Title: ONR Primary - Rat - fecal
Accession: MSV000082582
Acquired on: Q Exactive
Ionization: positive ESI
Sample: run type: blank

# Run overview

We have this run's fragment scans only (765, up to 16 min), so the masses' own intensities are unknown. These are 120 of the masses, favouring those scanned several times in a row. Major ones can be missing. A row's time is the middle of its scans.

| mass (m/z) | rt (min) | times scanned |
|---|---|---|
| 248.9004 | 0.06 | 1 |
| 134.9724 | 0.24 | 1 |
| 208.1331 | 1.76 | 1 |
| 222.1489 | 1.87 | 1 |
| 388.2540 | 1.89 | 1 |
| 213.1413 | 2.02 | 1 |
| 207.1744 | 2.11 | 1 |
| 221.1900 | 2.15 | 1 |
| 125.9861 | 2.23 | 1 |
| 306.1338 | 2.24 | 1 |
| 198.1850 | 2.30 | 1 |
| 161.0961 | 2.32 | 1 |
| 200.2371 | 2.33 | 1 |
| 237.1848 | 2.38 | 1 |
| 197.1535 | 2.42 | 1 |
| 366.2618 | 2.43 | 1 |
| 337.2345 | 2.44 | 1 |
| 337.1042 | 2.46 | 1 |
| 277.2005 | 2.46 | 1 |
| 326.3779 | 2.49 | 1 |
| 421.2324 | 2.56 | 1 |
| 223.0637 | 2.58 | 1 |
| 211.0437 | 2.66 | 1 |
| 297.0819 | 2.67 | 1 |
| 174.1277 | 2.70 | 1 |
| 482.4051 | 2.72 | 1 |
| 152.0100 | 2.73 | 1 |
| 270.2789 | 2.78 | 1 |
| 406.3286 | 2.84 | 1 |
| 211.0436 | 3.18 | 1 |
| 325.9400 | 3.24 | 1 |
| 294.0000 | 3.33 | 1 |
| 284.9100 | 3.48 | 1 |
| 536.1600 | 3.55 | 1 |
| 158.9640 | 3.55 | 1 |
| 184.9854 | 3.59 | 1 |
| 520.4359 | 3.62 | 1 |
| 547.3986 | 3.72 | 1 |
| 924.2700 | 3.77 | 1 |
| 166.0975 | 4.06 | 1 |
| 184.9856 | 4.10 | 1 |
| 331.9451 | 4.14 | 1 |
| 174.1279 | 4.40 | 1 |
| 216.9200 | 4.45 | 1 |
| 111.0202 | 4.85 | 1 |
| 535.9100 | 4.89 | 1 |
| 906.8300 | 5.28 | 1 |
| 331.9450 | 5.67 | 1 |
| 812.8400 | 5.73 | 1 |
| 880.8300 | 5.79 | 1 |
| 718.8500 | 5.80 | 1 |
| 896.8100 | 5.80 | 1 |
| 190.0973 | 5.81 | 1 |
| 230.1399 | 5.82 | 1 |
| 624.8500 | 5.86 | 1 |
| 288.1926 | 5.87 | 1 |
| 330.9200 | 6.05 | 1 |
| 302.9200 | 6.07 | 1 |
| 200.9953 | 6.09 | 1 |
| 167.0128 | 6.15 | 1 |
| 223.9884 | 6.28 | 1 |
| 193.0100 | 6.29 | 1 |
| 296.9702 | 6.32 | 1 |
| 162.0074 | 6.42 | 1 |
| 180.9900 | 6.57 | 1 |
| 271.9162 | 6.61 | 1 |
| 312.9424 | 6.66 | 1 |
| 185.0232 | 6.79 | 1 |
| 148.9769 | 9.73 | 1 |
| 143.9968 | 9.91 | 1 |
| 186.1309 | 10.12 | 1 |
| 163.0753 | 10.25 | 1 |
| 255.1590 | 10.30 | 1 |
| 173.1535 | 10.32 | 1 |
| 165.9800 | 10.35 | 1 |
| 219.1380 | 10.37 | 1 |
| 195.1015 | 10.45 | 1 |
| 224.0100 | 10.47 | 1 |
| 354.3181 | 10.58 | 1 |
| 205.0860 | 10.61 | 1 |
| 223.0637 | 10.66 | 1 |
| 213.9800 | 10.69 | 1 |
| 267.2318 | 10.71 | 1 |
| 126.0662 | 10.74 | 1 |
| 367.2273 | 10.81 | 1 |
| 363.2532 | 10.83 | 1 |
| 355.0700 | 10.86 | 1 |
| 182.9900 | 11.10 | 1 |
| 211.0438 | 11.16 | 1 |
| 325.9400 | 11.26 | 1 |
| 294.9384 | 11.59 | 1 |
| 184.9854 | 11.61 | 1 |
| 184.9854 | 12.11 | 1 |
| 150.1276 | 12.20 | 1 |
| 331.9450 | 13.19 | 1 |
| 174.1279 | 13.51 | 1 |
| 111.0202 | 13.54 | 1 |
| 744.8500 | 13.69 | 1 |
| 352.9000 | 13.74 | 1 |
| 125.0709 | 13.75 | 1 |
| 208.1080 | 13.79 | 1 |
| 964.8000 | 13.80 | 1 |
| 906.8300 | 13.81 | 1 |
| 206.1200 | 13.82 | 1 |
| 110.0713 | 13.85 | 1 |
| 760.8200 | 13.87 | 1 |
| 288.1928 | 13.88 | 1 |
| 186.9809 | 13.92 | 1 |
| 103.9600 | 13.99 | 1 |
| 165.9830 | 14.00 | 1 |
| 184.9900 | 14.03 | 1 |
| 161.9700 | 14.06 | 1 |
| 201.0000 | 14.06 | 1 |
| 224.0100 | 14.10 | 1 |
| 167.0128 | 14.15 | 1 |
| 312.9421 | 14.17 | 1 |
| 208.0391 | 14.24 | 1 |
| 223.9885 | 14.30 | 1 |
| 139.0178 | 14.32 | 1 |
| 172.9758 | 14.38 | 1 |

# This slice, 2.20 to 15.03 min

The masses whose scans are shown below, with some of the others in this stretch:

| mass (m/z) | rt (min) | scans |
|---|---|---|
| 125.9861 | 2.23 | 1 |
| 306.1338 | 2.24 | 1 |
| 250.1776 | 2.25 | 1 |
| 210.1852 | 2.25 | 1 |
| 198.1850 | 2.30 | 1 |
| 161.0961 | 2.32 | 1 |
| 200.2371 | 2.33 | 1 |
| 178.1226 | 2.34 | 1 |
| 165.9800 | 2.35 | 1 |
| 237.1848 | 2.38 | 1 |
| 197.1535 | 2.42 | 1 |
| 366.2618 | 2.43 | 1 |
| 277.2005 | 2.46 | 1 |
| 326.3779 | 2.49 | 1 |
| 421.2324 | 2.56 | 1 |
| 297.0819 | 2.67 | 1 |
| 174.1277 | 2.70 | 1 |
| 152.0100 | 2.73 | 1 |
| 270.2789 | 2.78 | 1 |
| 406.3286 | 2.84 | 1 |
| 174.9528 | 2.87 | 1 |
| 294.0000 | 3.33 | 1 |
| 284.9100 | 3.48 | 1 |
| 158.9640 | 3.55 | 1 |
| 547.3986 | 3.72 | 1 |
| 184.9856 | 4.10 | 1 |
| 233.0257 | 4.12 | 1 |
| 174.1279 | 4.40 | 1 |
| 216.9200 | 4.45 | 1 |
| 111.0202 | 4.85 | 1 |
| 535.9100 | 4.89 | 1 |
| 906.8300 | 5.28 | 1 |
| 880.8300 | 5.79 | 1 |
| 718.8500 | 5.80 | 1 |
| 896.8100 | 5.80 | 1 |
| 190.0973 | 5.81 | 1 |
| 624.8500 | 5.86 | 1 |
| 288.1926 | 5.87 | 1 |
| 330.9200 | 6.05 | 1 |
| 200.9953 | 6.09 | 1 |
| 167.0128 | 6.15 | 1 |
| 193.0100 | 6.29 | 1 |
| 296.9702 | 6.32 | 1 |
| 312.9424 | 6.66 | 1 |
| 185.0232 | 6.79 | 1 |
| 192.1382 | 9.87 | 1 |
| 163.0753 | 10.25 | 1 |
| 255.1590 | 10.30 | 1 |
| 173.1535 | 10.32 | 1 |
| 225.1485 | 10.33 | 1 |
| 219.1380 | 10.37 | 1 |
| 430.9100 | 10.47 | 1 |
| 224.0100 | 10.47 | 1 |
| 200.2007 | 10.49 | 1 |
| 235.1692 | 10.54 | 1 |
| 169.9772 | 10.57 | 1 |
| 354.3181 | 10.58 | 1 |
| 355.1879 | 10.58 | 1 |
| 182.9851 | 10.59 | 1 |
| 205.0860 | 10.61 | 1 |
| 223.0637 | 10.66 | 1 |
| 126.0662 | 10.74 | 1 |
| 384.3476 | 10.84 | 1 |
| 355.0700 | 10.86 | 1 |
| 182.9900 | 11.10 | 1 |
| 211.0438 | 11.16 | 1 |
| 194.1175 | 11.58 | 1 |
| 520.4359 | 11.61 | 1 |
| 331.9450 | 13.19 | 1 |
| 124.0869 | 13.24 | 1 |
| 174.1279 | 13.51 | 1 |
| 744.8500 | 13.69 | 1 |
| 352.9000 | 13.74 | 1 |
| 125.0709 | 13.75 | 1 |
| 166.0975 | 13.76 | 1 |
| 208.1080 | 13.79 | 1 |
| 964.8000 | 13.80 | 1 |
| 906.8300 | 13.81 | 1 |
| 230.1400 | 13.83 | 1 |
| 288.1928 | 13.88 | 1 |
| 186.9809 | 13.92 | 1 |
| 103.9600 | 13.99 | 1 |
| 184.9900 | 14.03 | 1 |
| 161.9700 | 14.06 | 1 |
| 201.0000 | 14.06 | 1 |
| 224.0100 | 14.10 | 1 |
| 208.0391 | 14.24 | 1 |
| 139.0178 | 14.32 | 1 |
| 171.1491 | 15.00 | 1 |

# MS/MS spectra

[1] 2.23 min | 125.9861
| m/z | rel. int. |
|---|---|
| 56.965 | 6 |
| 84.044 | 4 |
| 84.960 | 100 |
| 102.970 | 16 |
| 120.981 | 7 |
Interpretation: Likely calcium adduct ion: CaC3H4NO2+.

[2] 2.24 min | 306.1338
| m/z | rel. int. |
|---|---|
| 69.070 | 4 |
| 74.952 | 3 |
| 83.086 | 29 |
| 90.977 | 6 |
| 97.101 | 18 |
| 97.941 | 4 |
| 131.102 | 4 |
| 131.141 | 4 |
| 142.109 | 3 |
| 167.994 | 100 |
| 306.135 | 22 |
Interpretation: Best ion formula, uncertain: C17H24NS2+.
Assigned peaks:
  69.070: C5H9+
  83.086: C6H11+
  97.101: C7H13+
  167.994: C7H6NS2+
  306.135: precursor

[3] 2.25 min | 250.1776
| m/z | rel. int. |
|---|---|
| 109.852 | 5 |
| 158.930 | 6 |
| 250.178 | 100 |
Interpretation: Best ion formula, uncertain: C13H25NNaO2+. Another ion of the same compound would help confirm this.

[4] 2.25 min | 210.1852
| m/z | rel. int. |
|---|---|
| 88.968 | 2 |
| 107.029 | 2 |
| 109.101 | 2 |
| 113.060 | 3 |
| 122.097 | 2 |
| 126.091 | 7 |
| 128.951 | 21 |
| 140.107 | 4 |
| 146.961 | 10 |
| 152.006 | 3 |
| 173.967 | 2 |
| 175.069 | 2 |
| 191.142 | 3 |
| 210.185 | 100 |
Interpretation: Likely inorganic or metal-containing ion.

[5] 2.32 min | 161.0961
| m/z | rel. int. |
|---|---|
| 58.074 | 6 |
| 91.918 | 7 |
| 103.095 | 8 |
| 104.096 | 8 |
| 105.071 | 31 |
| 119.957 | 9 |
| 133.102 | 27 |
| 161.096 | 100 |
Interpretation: Composition C11H13O+; not identified further. A better scan would help confirm this.
Ranked candidates for C11H12O [M+H]+:
  0.06 4,7-dimethyl-1,3-dihydroinden-2-one, Cc1ccc(C)c2c1CC(=O)C2
  0.05 tetracyclo[5.3.1.02,4.08,10]undec-5-en-11-one, O=C1C2C=CC3CC3C1C1CC21
  0.89 something else
Assigned peaks:
  105.071: C8H9+ (C3H4O lost)
  133.102: C10H13+ (CO lost)
  161.096: precursor

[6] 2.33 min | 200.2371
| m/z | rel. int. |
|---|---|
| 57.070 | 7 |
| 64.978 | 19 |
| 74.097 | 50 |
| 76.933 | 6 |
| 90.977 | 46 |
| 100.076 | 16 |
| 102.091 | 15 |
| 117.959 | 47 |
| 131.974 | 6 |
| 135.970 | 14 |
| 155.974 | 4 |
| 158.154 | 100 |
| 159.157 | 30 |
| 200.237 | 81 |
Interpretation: Composition C13H30N+; not identified further. Much of the strong signal is not assigned to this ion.

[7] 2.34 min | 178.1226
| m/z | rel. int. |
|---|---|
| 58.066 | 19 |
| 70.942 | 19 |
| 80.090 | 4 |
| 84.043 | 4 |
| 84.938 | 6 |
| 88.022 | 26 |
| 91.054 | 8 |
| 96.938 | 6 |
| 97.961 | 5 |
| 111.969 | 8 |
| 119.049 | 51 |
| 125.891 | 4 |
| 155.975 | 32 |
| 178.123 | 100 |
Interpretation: Composition C11H16NO+; not identified further.

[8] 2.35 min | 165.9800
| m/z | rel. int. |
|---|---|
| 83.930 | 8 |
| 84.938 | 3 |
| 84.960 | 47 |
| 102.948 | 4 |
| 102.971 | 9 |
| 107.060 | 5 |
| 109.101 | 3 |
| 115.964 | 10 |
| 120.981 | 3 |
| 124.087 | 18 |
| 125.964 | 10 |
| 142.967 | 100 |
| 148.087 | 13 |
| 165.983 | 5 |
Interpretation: Likely inorganic or metal-containing ion.

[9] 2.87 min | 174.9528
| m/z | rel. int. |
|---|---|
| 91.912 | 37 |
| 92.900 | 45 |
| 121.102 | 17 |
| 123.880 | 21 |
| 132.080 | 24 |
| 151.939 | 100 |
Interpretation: Likely inorganic or metal-containing ion.

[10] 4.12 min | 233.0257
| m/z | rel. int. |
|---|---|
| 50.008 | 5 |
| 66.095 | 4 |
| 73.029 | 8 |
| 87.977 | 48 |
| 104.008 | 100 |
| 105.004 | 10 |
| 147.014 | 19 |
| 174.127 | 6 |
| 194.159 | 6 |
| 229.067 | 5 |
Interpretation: No formula scored well. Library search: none.

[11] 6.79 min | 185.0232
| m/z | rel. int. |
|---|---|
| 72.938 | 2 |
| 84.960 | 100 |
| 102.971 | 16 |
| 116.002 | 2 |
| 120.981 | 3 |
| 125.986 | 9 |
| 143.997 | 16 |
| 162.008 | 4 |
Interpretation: Likely calcium adduct ion: CaC5H9N2O3+.

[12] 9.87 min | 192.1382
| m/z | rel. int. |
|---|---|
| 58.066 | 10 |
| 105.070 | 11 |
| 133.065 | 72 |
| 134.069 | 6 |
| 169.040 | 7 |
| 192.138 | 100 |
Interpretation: Likely formula C12H18NO ([M]+, ion C12H18NO+).
Ranked candidates for C12H18NO [M]+:
  0.48 (4-acetylphenyl)methyl-trimethylazanium, CC(=O)c1ccc(C[N+](C)(C)C)cc1
  0.06 trimethyl-(2-oxo-3-phenylpropyl)azanium, C[N+](C)(C)CC(=O)Cc1ccccc1
  0.46 something else
Assigned peaks:
  58.066: C3H8N+
  105.070: C8H9+ (C4H9NO lost)
  133.065: C9H9O+ (C3H9N lost)
  192.138: precursor

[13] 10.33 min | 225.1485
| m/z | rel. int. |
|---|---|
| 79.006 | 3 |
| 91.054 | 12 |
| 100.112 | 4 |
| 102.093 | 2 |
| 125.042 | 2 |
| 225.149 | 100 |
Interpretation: Likely formula C13H20O3 ([M+H]+, ion C13H21O3+).
Assigned peaks:
  91.054: C7H7+
  225.149: precursor

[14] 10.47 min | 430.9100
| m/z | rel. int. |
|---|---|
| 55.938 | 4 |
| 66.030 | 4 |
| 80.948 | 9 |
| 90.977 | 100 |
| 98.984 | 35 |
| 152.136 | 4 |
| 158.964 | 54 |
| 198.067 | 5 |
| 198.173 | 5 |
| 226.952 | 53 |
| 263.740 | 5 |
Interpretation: Likely salt cluster ion.

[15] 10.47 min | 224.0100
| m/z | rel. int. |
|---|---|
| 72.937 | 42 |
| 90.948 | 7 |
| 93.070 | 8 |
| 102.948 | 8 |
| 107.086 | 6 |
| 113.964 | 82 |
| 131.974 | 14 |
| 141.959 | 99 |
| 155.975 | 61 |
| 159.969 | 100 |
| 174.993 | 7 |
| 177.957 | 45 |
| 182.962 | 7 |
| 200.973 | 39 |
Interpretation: Likely inorganic or metal-containing ion.

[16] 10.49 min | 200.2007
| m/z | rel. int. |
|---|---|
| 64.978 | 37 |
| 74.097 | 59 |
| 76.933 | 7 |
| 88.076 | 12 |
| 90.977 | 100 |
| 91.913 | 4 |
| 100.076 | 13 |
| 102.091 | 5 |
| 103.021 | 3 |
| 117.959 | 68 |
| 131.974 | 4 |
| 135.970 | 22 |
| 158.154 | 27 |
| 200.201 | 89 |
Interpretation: Likely formula C12H25NO ([M+H]+, ion C12H26NO+). Much of the strong signal is not assigned to this ion.

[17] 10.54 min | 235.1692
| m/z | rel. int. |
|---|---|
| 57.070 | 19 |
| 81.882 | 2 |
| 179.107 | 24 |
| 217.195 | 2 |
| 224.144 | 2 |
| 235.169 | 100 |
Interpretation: Likely formula C15H22O2 ([M+H]+, ion C15H23O2+).
Ranked candidates for C15H22O2 [M+H]+:
  0.32 3,5-Ditert-butyl-4-hydroxybenzaldehyde, CC(C)(C)c1cc(C=O)cc(C(C)(C)C)c1O
  0.09 3,5-Di-tert-butylsalicylaldehyde, CC(C)(C)c1cc(C=O)c(O)c(C(C)(C)C)c1
  0.07 1-(4-butoxyphenyl)pentan-1-one, CCCCOc1ccc(C(=O)CCCC)cc1
  0.52 something else
Assigned peaks:
  57.070: C4H9+
  179.107: C11H15O2+ (C4H8 lost)
  235.169: precursor

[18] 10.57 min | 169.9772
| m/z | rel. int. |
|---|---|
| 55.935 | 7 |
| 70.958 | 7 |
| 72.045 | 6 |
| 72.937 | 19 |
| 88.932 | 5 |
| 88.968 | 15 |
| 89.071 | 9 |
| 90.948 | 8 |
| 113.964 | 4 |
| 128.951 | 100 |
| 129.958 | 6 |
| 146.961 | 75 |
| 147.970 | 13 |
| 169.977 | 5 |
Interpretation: Likely inorganic or metal-containing ion.

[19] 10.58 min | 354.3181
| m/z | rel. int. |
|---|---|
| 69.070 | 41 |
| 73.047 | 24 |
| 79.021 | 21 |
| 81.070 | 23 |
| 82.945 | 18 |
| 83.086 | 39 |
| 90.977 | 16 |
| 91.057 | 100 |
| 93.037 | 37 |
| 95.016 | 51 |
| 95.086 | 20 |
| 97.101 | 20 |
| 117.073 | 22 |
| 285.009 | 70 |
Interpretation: No formula scored well. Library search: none.

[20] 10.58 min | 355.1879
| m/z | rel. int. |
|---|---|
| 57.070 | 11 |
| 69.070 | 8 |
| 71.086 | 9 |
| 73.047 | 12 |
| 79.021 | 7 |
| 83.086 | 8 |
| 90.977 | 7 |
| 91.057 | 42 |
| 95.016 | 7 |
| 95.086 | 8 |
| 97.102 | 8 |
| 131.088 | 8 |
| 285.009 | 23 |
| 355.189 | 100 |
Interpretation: Best ion formula, uncertain: C20H28NaO4+.

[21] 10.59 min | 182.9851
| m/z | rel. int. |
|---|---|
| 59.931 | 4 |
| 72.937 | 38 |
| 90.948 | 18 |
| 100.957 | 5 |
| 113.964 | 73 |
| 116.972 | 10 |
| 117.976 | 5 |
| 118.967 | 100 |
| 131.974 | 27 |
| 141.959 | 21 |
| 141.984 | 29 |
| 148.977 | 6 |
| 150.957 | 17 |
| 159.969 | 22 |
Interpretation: Likely inorganic or metal-containing ion.

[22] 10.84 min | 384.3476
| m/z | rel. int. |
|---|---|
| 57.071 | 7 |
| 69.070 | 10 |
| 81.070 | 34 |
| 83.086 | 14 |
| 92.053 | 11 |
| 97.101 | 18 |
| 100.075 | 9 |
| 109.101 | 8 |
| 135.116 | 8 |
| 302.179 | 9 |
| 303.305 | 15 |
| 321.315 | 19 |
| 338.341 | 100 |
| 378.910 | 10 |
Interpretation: Likely formula C23H45NO3 ([M+H]+, ion C23H46NO3+). Likely class: Fatty Acyls.
Assigned peaks:
  57.071: C4H9+
  69.070: C5H9+
  81.070: C6H9+
  83.086: C6H11+
  97.101: C7H13+
  100.075: C5H10NO+
  109.101: C8H13+
  135.116: C10H15+
  303.305: C22H39+
  321.315: C22H41O+ (CH5NO2 lost)
  338.341: C22H44NO+ (CH2O2 lost)

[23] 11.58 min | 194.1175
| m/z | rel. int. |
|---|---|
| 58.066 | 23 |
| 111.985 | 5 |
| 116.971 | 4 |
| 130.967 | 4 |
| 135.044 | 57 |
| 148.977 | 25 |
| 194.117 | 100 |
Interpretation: Composition C11H16NO2+; not identified further.
Ranked candidates:
  0.35 (3-carboxyphenyl)methyl-trimethylazanium, C[N+](C)(C)Cc1cccc(C(=O)O)c1 as [M]+
  0.21 (4-carboxyphenyl)methyl-trimethylazanium, C[N+](C)(C)Cc1ccc(C(=O)O)cc1 as [M]+
  0.05 1,3-Benzodioxolylbutanamine, CCC(N)Cc1ccc2c(c1)OCO2 as [M+H]+
  0.39 something else
Assigned peaks:
  58.066: C3H8N+
  135.044: C8H7O2+ (C3H9N lost)
  194.117: precursor

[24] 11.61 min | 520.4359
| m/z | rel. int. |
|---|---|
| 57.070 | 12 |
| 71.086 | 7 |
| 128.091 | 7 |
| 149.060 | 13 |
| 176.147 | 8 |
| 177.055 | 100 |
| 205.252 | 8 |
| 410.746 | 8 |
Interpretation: Likely formula C32H54O4 ([M+NH4]+, ion C32H58NO4+).
Assigned peaks:
  57.070: C4H9+
  71.086: C5H11+
  149.060: C9H9O2+
  177.055: C10H9O3+

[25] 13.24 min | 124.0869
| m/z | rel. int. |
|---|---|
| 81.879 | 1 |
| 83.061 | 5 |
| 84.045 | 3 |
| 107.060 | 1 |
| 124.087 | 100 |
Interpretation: Composition C6H10N3+; not identified further. Likely class: Diazines.
Assigned peaks:
  83.061: C4H7N2+ (C2H3N lost)
  107.060: C6H7N2+ (NH3 lost)
  124.087: precursor

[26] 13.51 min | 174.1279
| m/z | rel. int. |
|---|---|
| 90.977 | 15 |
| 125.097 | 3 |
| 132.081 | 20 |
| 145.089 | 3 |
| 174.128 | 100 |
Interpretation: Likely formula C12H15N ([M+H]+, ion C12H16N+).
Assigned peaks:
  132.081: C9H10N+ (C3H6 lost)
  145.089: C10H11N+•
  174.128: precursor

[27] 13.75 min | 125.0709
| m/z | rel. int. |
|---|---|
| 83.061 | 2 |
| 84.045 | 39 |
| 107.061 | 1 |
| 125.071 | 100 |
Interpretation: Composition C6H9N2O+; not identified further.
Assigned peaks:
  83.061: C4H7N2+ (C2H2O lost)
  84.045: C4H6NO+ (C2H3N lost)
  125.071: precursor

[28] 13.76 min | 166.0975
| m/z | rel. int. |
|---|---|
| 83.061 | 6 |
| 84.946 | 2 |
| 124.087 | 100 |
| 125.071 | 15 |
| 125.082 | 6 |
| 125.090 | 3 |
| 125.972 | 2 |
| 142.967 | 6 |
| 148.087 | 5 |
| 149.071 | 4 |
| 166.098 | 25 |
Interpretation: Composition C8H12N3O+; not identified further.
Assigned peaks:
  83.061: C4H7N2+ (C4H5NO lost)
  124.087: C6H10N3+ (C2H2O lost)
  125.071: C6H9N2O+ (C2H3N lost)
  148.087: C8H10N3+ (H2O lost)
  166.098: precursor

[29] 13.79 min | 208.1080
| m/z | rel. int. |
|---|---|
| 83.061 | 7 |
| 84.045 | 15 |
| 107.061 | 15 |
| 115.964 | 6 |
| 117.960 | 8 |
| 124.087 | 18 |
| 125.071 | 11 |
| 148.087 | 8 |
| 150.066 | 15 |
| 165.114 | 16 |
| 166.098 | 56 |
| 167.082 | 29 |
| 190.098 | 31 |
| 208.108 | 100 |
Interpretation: Composition C10H14N3O2+; not identified further.
Assigned peaks:
  83.061: C4H7N2+
  84.045: C4H6NO+
  107.061: C6H7N2+
  124.087: C6H10N3+ (C4H4O2 lost)
  125.071: C6H9N2O+ (C4H5NO lost)
  148.087: C8H10N3+ (C2H4O2 lost)
  150.066: C7H8N3O+ (C3H6O lost)
  166.098: C8H12N3O+ (C2H2O lost)
  167.082: C8H11N2O2+ (C2H3N lost)
  190.098: C10H12N3O+ (H2O lost)
  208.108: precursor

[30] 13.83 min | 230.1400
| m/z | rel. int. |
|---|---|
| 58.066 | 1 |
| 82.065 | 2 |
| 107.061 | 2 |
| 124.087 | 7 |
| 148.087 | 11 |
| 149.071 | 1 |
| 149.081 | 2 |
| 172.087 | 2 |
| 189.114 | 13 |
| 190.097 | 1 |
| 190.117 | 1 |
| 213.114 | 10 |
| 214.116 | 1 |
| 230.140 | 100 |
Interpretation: Composition C12H16N5+; not identified further. Likely class: Diazines.
Assigned peaks:
  58.066: C3H8N+
  82.065: C5H8N+
  107.061: C6H7N2+
  124.087: C6H10N3+
  148.087: C8H10N3+ (C4H6N2 lost)
  149.081: C7H9N4+ (C5H7N lost)
  172.087: C10H10N3+ (C2H6N2 lost)
  189.114: C10H13N4+ (C2H3N lost)
  213.114: C12H13N4+ (NH3 lost)
  230.140: precursor

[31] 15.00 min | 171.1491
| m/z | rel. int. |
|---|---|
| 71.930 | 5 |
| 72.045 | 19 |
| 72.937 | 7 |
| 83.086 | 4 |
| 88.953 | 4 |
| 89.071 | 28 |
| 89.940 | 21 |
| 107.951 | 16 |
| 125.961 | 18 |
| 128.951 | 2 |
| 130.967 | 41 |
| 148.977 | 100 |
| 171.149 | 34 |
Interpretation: Best ion formula, uncertain: C9H19N2O+. Much of the strong signal is not assigned to this ion.

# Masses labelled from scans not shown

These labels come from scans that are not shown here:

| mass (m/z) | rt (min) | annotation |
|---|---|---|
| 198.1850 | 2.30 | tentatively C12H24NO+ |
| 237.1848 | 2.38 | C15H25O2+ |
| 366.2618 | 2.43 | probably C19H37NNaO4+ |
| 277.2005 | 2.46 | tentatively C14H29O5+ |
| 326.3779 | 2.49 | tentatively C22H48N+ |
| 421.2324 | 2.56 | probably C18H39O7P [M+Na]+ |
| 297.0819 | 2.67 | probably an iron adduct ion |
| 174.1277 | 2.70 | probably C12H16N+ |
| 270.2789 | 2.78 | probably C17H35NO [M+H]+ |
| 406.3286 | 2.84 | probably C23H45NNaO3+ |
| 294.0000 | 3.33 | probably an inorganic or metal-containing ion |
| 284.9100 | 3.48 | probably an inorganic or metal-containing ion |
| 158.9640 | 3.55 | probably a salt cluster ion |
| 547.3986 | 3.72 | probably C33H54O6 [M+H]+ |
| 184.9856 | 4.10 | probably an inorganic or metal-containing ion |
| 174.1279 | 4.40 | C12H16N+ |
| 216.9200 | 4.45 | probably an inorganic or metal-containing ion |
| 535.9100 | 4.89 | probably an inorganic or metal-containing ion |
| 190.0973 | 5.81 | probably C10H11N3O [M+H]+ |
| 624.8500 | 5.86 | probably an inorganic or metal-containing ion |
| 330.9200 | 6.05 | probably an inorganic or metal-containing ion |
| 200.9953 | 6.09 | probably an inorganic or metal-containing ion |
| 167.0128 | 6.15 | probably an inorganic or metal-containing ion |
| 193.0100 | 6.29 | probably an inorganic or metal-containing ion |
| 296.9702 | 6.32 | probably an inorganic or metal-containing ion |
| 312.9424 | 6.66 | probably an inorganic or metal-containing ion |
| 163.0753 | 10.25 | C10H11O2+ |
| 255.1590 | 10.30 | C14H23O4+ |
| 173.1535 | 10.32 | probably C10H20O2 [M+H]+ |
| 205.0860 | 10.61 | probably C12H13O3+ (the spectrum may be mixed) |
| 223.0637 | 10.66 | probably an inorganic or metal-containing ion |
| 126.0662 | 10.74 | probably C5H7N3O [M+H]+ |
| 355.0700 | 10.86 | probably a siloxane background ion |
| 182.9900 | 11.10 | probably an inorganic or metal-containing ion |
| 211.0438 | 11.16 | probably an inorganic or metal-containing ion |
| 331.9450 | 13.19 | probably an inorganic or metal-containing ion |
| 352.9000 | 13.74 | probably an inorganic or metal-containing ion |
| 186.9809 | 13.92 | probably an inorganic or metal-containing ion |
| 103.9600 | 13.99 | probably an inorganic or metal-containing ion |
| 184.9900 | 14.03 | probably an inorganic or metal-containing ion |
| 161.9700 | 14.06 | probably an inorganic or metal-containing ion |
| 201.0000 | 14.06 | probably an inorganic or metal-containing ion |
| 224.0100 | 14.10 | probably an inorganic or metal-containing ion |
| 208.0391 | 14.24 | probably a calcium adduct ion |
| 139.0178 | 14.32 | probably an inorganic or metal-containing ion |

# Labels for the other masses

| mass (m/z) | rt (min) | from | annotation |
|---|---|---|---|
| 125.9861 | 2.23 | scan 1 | probably a calcium adduct ion |
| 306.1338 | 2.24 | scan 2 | tentatively C17H24NS2+ |
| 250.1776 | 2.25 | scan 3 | tentatively C13H25NNaO2+ |
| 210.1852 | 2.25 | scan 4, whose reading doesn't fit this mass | unassigned |
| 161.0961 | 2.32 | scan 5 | probably C11H13O+ |
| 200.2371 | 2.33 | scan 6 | probably C13H30N+ (the spectrum may be mixed) |
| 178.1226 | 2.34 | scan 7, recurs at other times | probably C11H16NO+ (perhaps background, or a peak's tail) |
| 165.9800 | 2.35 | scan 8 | probably an inorganic or metal-containing ion |
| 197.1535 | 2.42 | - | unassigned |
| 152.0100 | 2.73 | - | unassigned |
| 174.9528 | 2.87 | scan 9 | probably an inorganic or metal-containing ion |
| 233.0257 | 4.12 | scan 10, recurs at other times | unassigned (perhaps background, or a peak's tail) |
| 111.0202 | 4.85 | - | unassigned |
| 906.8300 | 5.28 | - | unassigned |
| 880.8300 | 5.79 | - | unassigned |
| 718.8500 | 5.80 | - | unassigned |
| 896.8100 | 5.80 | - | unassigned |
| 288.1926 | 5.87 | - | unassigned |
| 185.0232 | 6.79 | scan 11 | probably a calcium adduct ion |
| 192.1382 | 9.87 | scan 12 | probably C12H18NO [M]+ |
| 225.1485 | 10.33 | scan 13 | probably C13H20O3 [M+H]+ |
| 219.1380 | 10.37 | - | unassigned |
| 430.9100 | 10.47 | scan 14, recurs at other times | probably a salt cluster ion (perhaps background, or a peak's tail) |
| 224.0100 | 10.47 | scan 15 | probably an inorganic or metal-containing ion |
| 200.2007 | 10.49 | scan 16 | probably C12H25NO [M+H]+ (the spectrum may be mixed) |
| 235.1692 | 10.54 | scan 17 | probably C15H22O2 [M+H]+ |
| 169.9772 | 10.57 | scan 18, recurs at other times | probably an inorganic or metal-containing ion (perhaps background, or a peak's tail) |
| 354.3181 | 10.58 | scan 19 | unassigned |
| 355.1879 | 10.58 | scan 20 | tentatively C20H28NaO4+ |
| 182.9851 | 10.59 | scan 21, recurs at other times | probably an inorganic or metal-containing ion (perhaps background, or a peak's tail) |
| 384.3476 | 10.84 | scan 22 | probably C23H45NO3 [M+H]+ |
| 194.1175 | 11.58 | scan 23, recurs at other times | C11H16NO2+ (perhaps background, or a peak's tail) |
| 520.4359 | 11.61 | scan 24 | probably C32H54O4 [M+NH4]+ |
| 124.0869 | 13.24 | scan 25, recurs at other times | C6H10N3+ (perhaps background, or a peak's tail) |
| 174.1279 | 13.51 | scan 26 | probably C12H15N [M+H]+ |
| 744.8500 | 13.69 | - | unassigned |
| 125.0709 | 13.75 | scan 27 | C6H9N2O+ |
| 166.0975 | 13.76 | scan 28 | C8H12N3O+ |
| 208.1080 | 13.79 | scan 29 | C10H14N3O2+ |
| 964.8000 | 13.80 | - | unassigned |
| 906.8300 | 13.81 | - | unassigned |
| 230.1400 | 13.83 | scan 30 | C12H16N5+ |
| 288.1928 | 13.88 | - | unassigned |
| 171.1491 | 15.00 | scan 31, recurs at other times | tentatively C9H19N2O+ (the spectrum may be mixed) (perhaps background, or a peak's tail) |